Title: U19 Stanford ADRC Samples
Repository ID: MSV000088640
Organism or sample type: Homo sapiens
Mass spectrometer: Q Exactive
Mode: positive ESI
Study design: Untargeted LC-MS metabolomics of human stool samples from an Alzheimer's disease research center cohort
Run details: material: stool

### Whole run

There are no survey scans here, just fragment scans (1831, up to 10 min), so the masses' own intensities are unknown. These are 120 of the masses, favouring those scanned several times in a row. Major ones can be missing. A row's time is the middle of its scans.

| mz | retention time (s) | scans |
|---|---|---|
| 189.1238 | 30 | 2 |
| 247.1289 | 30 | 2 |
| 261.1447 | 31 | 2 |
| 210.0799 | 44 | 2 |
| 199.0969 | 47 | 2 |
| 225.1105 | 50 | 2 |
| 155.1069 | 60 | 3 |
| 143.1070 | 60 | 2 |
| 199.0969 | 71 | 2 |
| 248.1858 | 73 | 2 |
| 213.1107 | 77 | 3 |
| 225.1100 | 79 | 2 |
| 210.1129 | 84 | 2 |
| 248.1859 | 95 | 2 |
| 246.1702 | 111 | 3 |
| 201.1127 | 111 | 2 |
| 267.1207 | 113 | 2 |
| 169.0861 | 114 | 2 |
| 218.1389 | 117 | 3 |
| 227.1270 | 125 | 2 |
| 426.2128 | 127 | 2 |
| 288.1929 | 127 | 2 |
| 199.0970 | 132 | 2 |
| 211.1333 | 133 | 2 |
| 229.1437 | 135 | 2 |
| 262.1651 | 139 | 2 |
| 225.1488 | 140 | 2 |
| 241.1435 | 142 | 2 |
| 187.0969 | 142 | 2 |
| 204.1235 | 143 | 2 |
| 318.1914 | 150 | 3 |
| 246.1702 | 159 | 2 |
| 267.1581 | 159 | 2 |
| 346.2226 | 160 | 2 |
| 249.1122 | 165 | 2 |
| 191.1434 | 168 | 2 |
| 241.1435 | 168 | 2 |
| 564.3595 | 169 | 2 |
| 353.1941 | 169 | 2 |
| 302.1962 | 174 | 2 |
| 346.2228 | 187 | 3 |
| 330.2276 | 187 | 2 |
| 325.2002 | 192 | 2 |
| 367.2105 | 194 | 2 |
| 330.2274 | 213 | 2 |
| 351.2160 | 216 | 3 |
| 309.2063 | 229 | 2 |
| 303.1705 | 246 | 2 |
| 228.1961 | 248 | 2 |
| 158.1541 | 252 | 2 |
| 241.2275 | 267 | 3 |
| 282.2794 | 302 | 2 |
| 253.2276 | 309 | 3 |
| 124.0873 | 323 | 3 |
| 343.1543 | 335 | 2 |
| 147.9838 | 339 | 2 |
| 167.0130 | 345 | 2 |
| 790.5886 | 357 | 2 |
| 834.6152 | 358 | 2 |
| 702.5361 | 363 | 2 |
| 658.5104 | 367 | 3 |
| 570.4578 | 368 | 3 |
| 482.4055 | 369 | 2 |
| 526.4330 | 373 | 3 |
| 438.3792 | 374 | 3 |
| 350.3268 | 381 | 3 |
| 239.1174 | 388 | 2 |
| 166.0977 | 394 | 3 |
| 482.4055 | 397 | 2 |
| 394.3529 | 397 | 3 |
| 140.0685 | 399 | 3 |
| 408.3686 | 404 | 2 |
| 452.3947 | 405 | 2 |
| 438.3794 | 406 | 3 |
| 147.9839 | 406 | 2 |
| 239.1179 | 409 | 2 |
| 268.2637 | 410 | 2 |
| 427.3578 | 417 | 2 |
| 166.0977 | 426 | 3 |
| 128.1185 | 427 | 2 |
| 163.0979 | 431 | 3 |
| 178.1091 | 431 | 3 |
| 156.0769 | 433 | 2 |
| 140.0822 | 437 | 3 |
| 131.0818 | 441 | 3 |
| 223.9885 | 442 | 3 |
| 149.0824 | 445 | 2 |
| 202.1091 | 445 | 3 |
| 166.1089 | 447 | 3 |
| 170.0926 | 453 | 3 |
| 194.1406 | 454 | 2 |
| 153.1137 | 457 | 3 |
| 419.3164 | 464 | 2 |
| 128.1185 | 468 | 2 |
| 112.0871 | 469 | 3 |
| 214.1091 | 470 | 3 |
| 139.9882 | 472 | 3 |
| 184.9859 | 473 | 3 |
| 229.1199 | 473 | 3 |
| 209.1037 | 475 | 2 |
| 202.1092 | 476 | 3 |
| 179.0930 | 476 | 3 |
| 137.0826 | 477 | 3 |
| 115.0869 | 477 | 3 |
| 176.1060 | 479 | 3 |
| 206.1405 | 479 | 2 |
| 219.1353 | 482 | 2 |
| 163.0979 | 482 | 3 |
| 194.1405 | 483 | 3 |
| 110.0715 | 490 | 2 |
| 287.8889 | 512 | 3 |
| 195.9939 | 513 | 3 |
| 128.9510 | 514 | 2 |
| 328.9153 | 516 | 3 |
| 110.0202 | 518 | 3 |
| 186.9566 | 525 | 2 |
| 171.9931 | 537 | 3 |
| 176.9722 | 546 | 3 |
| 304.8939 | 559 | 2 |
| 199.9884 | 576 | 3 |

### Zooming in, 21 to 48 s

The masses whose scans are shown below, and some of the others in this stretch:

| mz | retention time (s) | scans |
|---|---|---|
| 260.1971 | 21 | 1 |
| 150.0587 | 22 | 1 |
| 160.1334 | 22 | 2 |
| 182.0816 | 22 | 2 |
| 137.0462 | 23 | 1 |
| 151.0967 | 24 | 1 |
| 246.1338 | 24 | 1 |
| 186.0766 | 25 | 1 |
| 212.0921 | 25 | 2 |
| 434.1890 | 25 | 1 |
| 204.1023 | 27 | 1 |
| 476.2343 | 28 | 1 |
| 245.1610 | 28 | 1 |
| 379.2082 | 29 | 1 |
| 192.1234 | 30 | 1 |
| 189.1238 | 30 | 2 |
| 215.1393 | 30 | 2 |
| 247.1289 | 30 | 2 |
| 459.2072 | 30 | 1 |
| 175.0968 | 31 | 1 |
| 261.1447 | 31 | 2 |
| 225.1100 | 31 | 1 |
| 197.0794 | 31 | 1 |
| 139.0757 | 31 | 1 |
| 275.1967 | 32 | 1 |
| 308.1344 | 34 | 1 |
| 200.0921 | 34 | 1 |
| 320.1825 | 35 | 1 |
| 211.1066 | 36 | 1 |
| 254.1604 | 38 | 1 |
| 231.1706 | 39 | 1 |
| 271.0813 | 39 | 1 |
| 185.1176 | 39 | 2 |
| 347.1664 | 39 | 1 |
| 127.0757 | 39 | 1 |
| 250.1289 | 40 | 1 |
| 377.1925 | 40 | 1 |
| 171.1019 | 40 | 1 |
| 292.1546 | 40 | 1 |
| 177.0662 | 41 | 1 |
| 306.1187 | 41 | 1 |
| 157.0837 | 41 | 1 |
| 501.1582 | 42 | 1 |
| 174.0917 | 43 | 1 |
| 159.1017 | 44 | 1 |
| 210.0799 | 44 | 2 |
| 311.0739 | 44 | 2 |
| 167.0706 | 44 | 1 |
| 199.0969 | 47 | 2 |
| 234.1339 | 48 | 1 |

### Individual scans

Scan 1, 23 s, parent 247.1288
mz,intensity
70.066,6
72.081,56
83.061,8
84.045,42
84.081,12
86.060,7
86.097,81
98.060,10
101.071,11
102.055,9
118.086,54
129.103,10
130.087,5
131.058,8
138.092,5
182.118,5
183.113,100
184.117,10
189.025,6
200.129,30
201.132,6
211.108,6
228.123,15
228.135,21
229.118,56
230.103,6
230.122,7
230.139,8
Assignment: Fragments: 183.113 C9H15N2O2+, 86.097 C5H12N+. Ion C10H19N2O5+, likely [M+H]+ of C10H18N2O5; structure open. Likely class: Carboxylic acids and derivatives.
Structure candidates for C10H18N2O5 [M+H]+, most likely first:
  0.49 H-glu-val-oh, CC(C)C(NC(=O)C(N)CCC(=O)O)C(=O)O
  0.09 gamma-glutamylvaline, CC(C)C(NC(=O)CCC(N)C(=O)O)C(=O)O
  0.42 other

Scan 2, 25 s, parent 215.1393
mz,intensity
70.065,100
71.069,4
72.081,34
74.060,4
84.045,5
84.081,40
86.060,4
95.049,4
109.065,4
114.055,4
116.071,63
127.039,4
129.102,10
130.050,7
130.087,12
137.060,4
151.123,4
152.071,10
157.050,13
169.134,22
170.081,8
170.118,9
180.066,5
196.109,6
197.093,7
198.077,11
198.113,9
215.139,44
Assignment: Fragments: 116.071 C5H10NO2+, 70.065 C4H8N+. Ion C10H19N2O3+, likely [M+H]+ of C10H18N2O3; structure open. Likely class: Carboxylic acids and derivatives.
Structure candidates for C10H18N2O3 [M+H]+, most likely first:
  0.15 H-Pro-Val-OH, CC(C)C(NC(=O)C1CCCN1)C(=O)O
  0.85 other

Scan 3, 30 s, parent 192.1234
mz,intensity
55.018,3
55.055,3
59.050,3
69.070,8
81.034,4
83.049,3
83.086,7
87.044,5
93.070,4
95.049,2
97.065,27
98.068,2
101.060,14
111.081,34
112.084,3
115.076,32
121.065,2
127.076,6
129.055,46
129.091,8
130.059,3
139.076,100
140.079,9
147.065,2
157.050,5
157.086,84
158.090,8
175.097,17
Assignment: Composition C8H18NO4+; not identified further.

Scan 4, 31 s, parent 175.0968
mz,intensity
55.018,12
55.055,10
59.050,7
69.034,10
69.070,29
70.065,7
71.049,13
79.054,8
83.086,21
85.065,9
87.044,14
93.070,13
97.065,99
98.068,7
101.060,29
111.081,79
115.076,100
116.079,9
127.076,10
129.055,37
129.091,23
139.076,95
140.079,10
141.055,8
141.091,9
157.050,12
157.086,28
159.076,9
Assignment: Peaks explained: 139.076 C8H11O2+, 115.076 C6H11O2+, 111.081 C7H11O+, 97.065 C6H9O+. Composition C8H15O4+; not identified further.

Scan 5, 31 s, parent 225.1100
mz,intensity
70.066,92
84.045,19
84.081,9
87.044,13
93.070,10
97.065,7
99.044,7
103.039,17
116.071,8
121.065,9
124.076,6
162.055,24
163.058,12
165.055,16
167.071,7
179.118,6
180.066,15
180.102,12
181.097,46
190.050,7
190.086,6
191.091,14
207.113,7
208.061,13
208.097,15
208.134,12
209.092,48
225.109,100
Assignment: Low-mass fragments fit 116.071 C5H10NO2+, 103.039 C4H7O3+, 87.044 C4H7O2+, 84.081 C5H10N+, 70.066 C4H8N+. Often a marker: 70.066 (proline immonium); isomers are possible.

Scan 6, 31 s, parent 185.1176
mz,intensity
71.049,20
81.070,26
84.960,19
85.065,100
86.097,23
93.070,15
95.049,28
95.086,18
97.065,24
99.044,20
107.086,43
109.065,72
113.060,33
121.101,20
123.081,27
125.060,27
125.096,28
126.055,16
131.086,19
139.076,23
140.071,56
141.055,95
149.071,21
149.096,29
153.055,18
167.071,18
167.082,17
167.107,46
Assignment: Losses from the precursor: H2O to 167.107, 2 H2O to 149.096, C2H6O to 139.076, C2H4O2 to 125.096. Low-mass fragments fit 141.055 C7H9O3+, 140.071 C7H10NO2+, 109.065 C7H9O+, 107.086 C8H11+, 85.065 C5H9O+.

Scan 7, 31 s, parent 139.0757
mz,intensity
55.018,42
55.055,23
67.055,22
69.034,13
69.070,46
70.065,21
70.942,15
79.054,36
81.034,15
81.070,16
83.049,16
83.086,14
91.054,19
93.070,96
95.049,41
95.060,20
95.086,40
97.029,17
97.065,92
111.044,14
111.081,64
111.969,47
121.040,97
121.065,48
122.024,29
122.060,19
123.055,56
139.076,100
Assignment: Losses from the precursor: H2O to 121.065, CO to 111.081, C2H2O to 97.065, CH2O2 to 93.070. Low-mass fragments fit 123.055 C6H7N2O+, 121.065 C8H9O+, 111.081 C7H11O+, 97.065 C6H9O+, 93.070 C7H9+.

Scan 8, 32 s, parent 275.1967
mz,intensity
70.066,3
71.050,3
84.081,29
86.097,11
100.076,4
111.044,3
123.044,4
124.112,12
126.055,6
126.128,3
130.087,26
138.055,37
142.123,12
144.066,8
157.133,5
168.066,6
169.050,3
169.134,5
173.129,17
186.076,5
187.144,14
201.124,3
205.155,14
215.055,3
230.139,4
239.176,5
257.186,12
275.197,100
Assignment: Assigned ions: 205.155 C9H21N2O3+, 187.144 C9H19N2O2+, 173.129 C8H17N2O2+, 138.055 C7H8NO2+, 130.087 C6H12NO2+, 84.081 C5H10N+. Ion C13H27N2O4+, likely [M+H]+ of C13H26N2O4; structure open. Likely class: Carboxylic acids and derivatives.

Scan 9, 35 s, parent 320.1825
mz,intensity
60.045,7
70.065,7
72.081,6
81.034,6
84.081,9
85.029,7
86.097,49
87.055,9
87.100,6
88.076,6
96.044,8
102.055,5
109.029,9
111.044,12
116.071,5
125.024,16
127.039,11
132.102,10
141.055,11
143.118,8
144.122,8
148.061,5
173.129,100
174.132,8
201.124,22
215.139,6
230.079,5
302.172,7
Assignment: Fragments: 201.124 C9H17N2O3+, 173.129 C8H17N2O2+, 127.039 C6H7O3+, 125.024 C6H5O3+, 111.044 C6H7O2+, 86.097 C5H12N+. Ion C13H26N3O6+, likely [M+H]+ of C13H25N3O6; structure open.

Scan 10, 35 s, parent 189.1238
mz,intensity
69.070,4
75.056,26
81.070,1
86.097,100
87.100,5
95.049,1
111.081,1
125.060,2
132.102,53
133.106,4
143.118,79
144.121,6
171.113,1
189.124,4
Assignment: Peaks explained: 143.118 C7H15N2O+, 132.102 C6H14NO2+, 86.097 C5H12N+, 75.056 C2H7N2O+. Ion C8H17N2O3+, likely [M+H]+ of C8H16N2O3; structure open. Likely class: Carboxylic acids and derivatives.
Structure candidates for C8H16N2O3 [M+H]+, most likely first:
  0.15 Gly-Ile, CCC(C)C(NC(=O)CN)C(=O)O
  0.12 Gly-Leu, CC(C)CC(NC(=O)CN)C(=O)O
  0.73 other

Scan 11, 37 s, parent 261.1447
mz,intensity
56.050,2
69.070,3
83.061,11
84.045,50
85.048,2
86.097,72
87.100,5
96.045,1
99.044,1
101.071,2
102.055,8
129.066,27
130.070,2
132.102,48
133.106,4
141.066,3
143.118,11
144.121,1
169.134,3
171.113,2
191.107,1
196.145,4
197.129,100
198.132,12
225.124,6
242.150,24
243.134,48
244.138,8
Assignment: Fragment formulas: 197.129 C10H17N2O2+, 132.102 C6H14NO2+, 86.097 C5H12N+, 84.045 C4H6NO+. Ion C11H21N2O5+, likely [M+H]+ of C11H20N2O5; structure open. Likely class: Carboxylic acids and derivatives.
Structure candidates for C11H20N2O5 [M+H]+, most likely first:
  0.43 glutamylisoleucine, CCC(C)C(NC(=O)C(N)CCC(=O)O)C(=O)O
  0.03 Glu-Leu, CC(C)CC(NC(=O)C(N)CCC(=O)O)C(=O)O
  0.03 gamma-Glu-Ile, CCC(C)C(NC(=O)CCC(N)C(=O)O)C(=O)O
  0.51 other

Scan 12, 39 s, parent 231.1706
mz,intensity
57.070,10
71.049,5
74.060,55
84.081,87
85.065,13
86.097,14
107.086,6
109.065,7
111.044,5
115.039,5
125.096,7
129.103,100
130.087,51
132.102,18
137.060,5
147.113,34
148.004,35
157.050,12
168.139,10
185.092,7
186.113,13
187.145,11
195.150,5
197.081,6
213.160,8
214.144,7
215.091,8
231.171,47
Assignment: Fragments: 129.103 C6H13N2O+, 84.081 C5H10N+. Ion C11H23N2O3+, likely [M+H]+ of C11H22N2O3; structure open.
Structure candidates for C11H22N2O3 [M+H]+, most likely first:
  0.11 6-amino-2-(3-methylbutanoylamino)hexanoic acid, CC(C)CC(=O)NC(CCCCN)C(=O)O
  0.89 other

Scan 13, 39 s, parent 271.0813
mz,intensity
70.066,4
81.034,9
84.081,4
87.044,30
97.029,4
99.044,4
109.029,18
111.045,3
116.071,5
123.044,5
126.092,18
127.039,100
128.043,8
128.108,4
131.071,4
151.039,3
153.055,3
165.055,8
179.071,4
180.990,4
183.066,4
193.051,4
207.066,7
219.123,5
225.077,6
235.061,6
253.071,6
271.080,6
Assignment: Peaks explained: 127.039 C6H7O3+, 109.029 C6H5O2+, 87.044 C4H7O2+. Composition C12H15O7+; not identified further.

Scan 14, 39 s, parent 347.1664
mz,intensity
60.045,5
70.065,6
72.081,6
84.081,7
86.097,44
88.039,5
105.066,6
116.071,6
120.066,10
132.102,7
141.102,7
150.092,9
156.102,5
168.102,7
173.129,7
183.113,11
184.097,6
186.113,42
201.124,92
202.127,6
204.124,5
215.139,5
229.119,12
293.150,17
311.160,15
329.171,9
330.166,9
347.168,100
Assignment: Low-mass fragments fit 141.102 C7H13N2O+, 132.102 C6H14NO2+, 120.066 C4H10NO3+, 86.097 C5H12N+, 84.081 C5H10N+. Often a marker: 86.097 (leucine or isoleucine immonium); isomers are possible. Tentative formulas, best first: C11H27N2O10+ 0.37.

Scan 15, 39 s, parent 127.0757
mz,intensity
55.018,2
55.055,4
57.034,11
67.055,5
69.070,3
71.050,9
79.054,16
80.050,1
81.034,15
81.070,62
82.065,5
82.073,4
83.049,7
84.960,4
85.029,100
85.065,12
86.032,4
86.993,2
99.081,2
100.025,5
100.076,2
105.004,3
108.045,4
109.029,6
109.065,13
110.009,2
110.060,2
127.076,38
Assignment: Assigned ions: 85.029 C4H5O2+, 81.070 C6H9+, 81.034 C5H5O+, 79.054 C6H7+. Composition C7H11O2+; not identified further.

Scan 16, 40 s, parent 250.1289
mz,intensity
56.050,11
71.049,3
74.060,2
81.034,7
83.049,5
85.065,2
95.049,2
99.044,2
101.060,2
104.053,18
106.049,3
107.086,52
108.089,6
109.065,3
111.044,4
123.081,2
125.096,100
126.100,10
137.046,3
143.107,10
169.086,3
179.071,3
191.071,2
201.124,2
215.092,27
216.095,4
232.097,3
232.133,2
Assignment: Losses from the precursor: H2O + NH3 to 215.092. Ion C10H20NO6+, likely [M+H]+ of C10H19NO6; structure open. This scan alone may not settle the call.
Structure candidates for C10H19NO6 [M+H]+, most likely first:
  0.12 CC(C)C(NCC1(O)OCC(O)C1O)C(=O)O (in silico)
  0.12 CC(C)C(NCC(=O)C(O)C(O)CO)C(=O)O
  0.03 O=C(O)CCCCNCC1(O)OCC(O)C1O
  0.73 other

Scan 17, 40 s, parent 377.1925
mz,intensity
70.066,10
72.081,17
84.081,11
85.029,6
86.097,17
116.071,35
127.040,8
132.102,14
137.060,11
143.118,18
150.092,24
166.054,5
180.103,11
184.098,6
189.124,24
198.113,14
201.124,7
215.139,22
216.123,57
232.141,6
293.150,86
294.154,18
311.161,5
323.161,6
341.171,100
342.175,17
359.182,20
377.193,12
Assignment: Fragments: 341.171 C16H25N2O6+, 293.150 C15H21N2O4+. Ion C16H29N2O8+, likely [M+H]+ of C16H28N2O8; structure open. Likely class: Carboxylic acids and derivatives.
Structure candidates for C16H28N2O8 [M+H]+, most likely first:
  0.09 CC(C)C(NCC(=O)C(O)C(O)C(O)CO)C(=O)N1CCCC1C(=O)O (in silico)
  0.05 CC(C)C(NCC1(O)OC(CO)C(O)C1O)C(=O)N1CCCC1C(=O)O (in silico)
  0.86 other

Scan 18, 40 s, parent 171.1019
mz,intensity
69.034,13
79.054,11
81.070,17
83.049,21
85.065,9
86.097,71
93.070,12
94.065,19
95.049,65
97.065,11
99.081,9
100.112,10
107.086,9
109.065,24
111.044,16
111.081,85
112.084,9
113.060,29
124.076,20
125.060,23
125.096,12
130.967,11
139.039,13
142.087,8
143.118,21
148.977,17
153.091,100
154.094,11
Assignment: Losses from the precursor: H2O to 153.091, CH2O2 to 125.096, C2H6O to 125.060, C2H4O2 to 111.081. Low-mass fragments fit 153.091 C9H13O2+, 113.060 C6H9O2+, 111.081 C7H11O+, 109.065 C7H9O+, 95.049 C6H7O+.

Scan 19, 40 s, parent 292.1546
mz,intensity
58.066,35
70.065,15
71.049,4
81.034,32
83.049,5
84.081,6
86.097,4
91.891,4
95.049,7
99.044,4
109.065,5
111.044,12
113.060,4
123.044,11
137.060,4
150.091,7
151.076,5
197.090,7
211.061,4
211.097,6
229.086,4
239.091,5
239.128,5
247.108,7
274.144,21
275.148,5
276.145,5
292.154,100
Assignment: Fragments: 81.034 C5H5O+, 58.066 C3H8N+. Tentative composition C16H22NO4+.

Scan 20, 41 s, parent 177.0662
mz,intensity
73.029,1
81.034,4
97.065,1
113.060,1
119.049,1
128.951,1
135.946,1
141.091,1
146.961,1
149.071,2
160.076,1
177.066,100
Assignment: Fragments: 149.071 C8H9N2O+, 119.049 C8H7O+, 81.034 C5H5O+. Ion C9H9N2O2+, likely [M+H]+ of C9H8N2O2; structure open.
Structure candidates for C9H8N2O2 [M+H]+, most likely first:
  0.32 Pemoline, NC1=NC(=O)C(c2ccccc2)O1
  0.68 other

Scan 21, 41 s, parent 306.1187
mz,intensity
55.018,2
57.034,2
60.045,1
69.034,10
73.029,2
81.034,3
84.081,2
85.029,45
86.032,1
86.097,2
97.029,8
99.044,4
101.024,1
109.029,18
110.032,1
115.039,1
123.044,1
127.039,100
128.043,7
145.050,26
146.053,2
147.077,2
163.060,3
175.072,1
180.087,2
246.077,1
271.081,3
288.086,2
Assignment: Assigned product ions: 145.050 C6H9O4+, 127.039 C6H7O3+, 85.029 C4H5O2+. Composition C12H20NO8+; not identified further. Likely class: Organooxygen compounds.

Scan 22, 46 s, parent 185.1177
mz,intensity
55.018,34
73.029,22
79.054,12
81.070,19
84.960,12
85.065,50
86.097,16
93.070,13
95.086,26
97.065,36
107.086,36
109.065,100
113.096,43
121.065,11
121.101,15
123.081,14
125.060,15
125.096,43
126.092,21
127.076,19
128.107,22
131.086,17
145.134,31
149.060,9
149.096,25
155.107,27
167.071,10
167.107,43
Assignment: Fragment formulas: 113.096 C7H13O+, 109.065 C7H9O+, 85.065 C5H9O+. Precursor ion composition C10H17O3+; no structure assigned.

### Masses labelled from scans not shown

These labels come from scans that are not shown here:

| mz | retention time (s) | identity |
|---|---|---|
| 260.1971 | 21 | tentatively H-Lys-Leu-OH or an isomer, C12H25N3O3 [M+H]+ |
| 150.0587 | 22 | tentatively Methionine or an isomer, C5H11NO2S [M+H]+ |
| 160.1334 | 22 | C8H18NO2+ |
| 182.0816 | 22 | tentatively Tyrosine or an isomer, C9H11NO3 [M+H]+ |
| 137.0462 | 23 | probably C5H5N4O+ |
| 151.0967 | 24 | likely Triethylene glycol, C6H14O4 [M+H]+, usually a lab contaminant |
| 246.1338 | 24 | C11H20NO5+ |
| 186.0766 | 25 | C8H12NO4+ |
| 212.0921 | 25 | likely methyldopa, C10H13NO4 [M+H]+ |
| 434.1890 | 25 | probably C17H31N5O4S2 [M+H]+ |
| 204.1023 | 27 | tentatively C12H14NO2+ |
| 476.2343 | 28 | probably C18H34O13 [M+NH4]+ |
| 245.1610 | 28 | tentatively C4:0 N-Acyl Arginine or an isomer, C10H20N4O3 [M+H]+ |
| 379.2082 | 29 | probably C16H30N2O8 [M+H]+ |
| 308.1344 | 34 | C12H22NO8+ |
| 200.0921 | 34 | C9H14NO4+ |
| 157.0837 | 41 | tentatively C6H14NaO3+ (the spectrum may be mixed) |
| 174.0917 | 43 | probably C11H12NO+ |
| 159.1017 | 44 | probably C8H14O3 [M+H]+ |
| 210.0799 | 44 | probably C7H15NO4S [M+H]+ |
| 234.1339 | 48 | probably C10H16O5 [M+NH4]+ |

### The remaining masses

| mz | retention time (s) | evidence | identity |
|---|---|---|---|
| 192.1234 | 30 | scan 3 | C8H18NO4+ |
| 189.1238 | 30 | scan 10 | probably C8H16N2O3 [M+H]+ |
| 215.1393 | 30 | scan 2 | probably C10H18N2O3 [M+H]+ |
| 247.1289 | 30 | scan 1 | probably C10H18N2O5 [M+H]+ |
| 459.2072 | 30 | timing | probably [M+H]+ of the molecule that gives 476.2343 (C18H34O13) |
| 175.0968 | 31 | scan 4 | C8H15O4+ |
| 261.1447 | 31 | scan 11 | probably C11H20N2O5 [M+H]+ |
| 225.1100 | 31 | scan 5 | unlabelled |
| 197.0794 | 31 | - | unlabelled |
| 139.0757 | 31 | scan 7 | unlabelled |
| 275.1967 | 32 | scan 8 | probably C13H26N2O4 [M+H]+ |
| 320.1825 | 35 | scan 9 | probably C13H25N3O6 [M+H]+ |
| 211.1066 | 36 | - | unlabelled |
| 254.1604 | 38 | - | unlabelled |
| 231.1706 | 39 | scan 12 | probably C11H22N2O3 [M+H]+ |
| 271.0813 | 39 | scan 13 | C12H15O7+ |
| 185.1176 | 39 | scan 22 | C10H17O3+ |
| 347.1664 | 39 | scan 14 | unlabelled |
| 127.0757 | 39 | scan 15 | C7H11O2+ |
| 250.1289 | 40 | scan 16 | probably C10H19NO6 [M+H]+ |
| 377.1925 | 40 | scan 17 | probably C16H28N2O8 [M+H]+ |
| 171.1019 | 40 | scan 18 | unlabelled |
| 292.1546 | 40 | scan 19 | tentatively C16H22NO4+ |
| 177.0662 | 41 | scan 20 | probably C9H8N2O2 [M+H]+ |
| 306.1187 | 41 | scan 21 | C12H20NO8+ |
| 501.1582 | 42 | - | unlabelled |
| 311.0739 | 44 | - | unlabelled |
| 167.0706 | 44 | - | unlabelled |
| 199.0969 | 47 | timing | probably [M+H-H2O]+ of the molecule that gives 234.1339 (C10H16O5) |

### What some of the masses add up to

- At 28 s, 2 masses probably come from one molecule, C18H34O13: 476.2343 [M+NH4]+ and 459.2072 [M+H]+.
- At 48 s, 2 masses probably come from one molecule, C10H16O5: 234.1339 [M+NH4]+ and 199.0969 [M+H-H2O]+.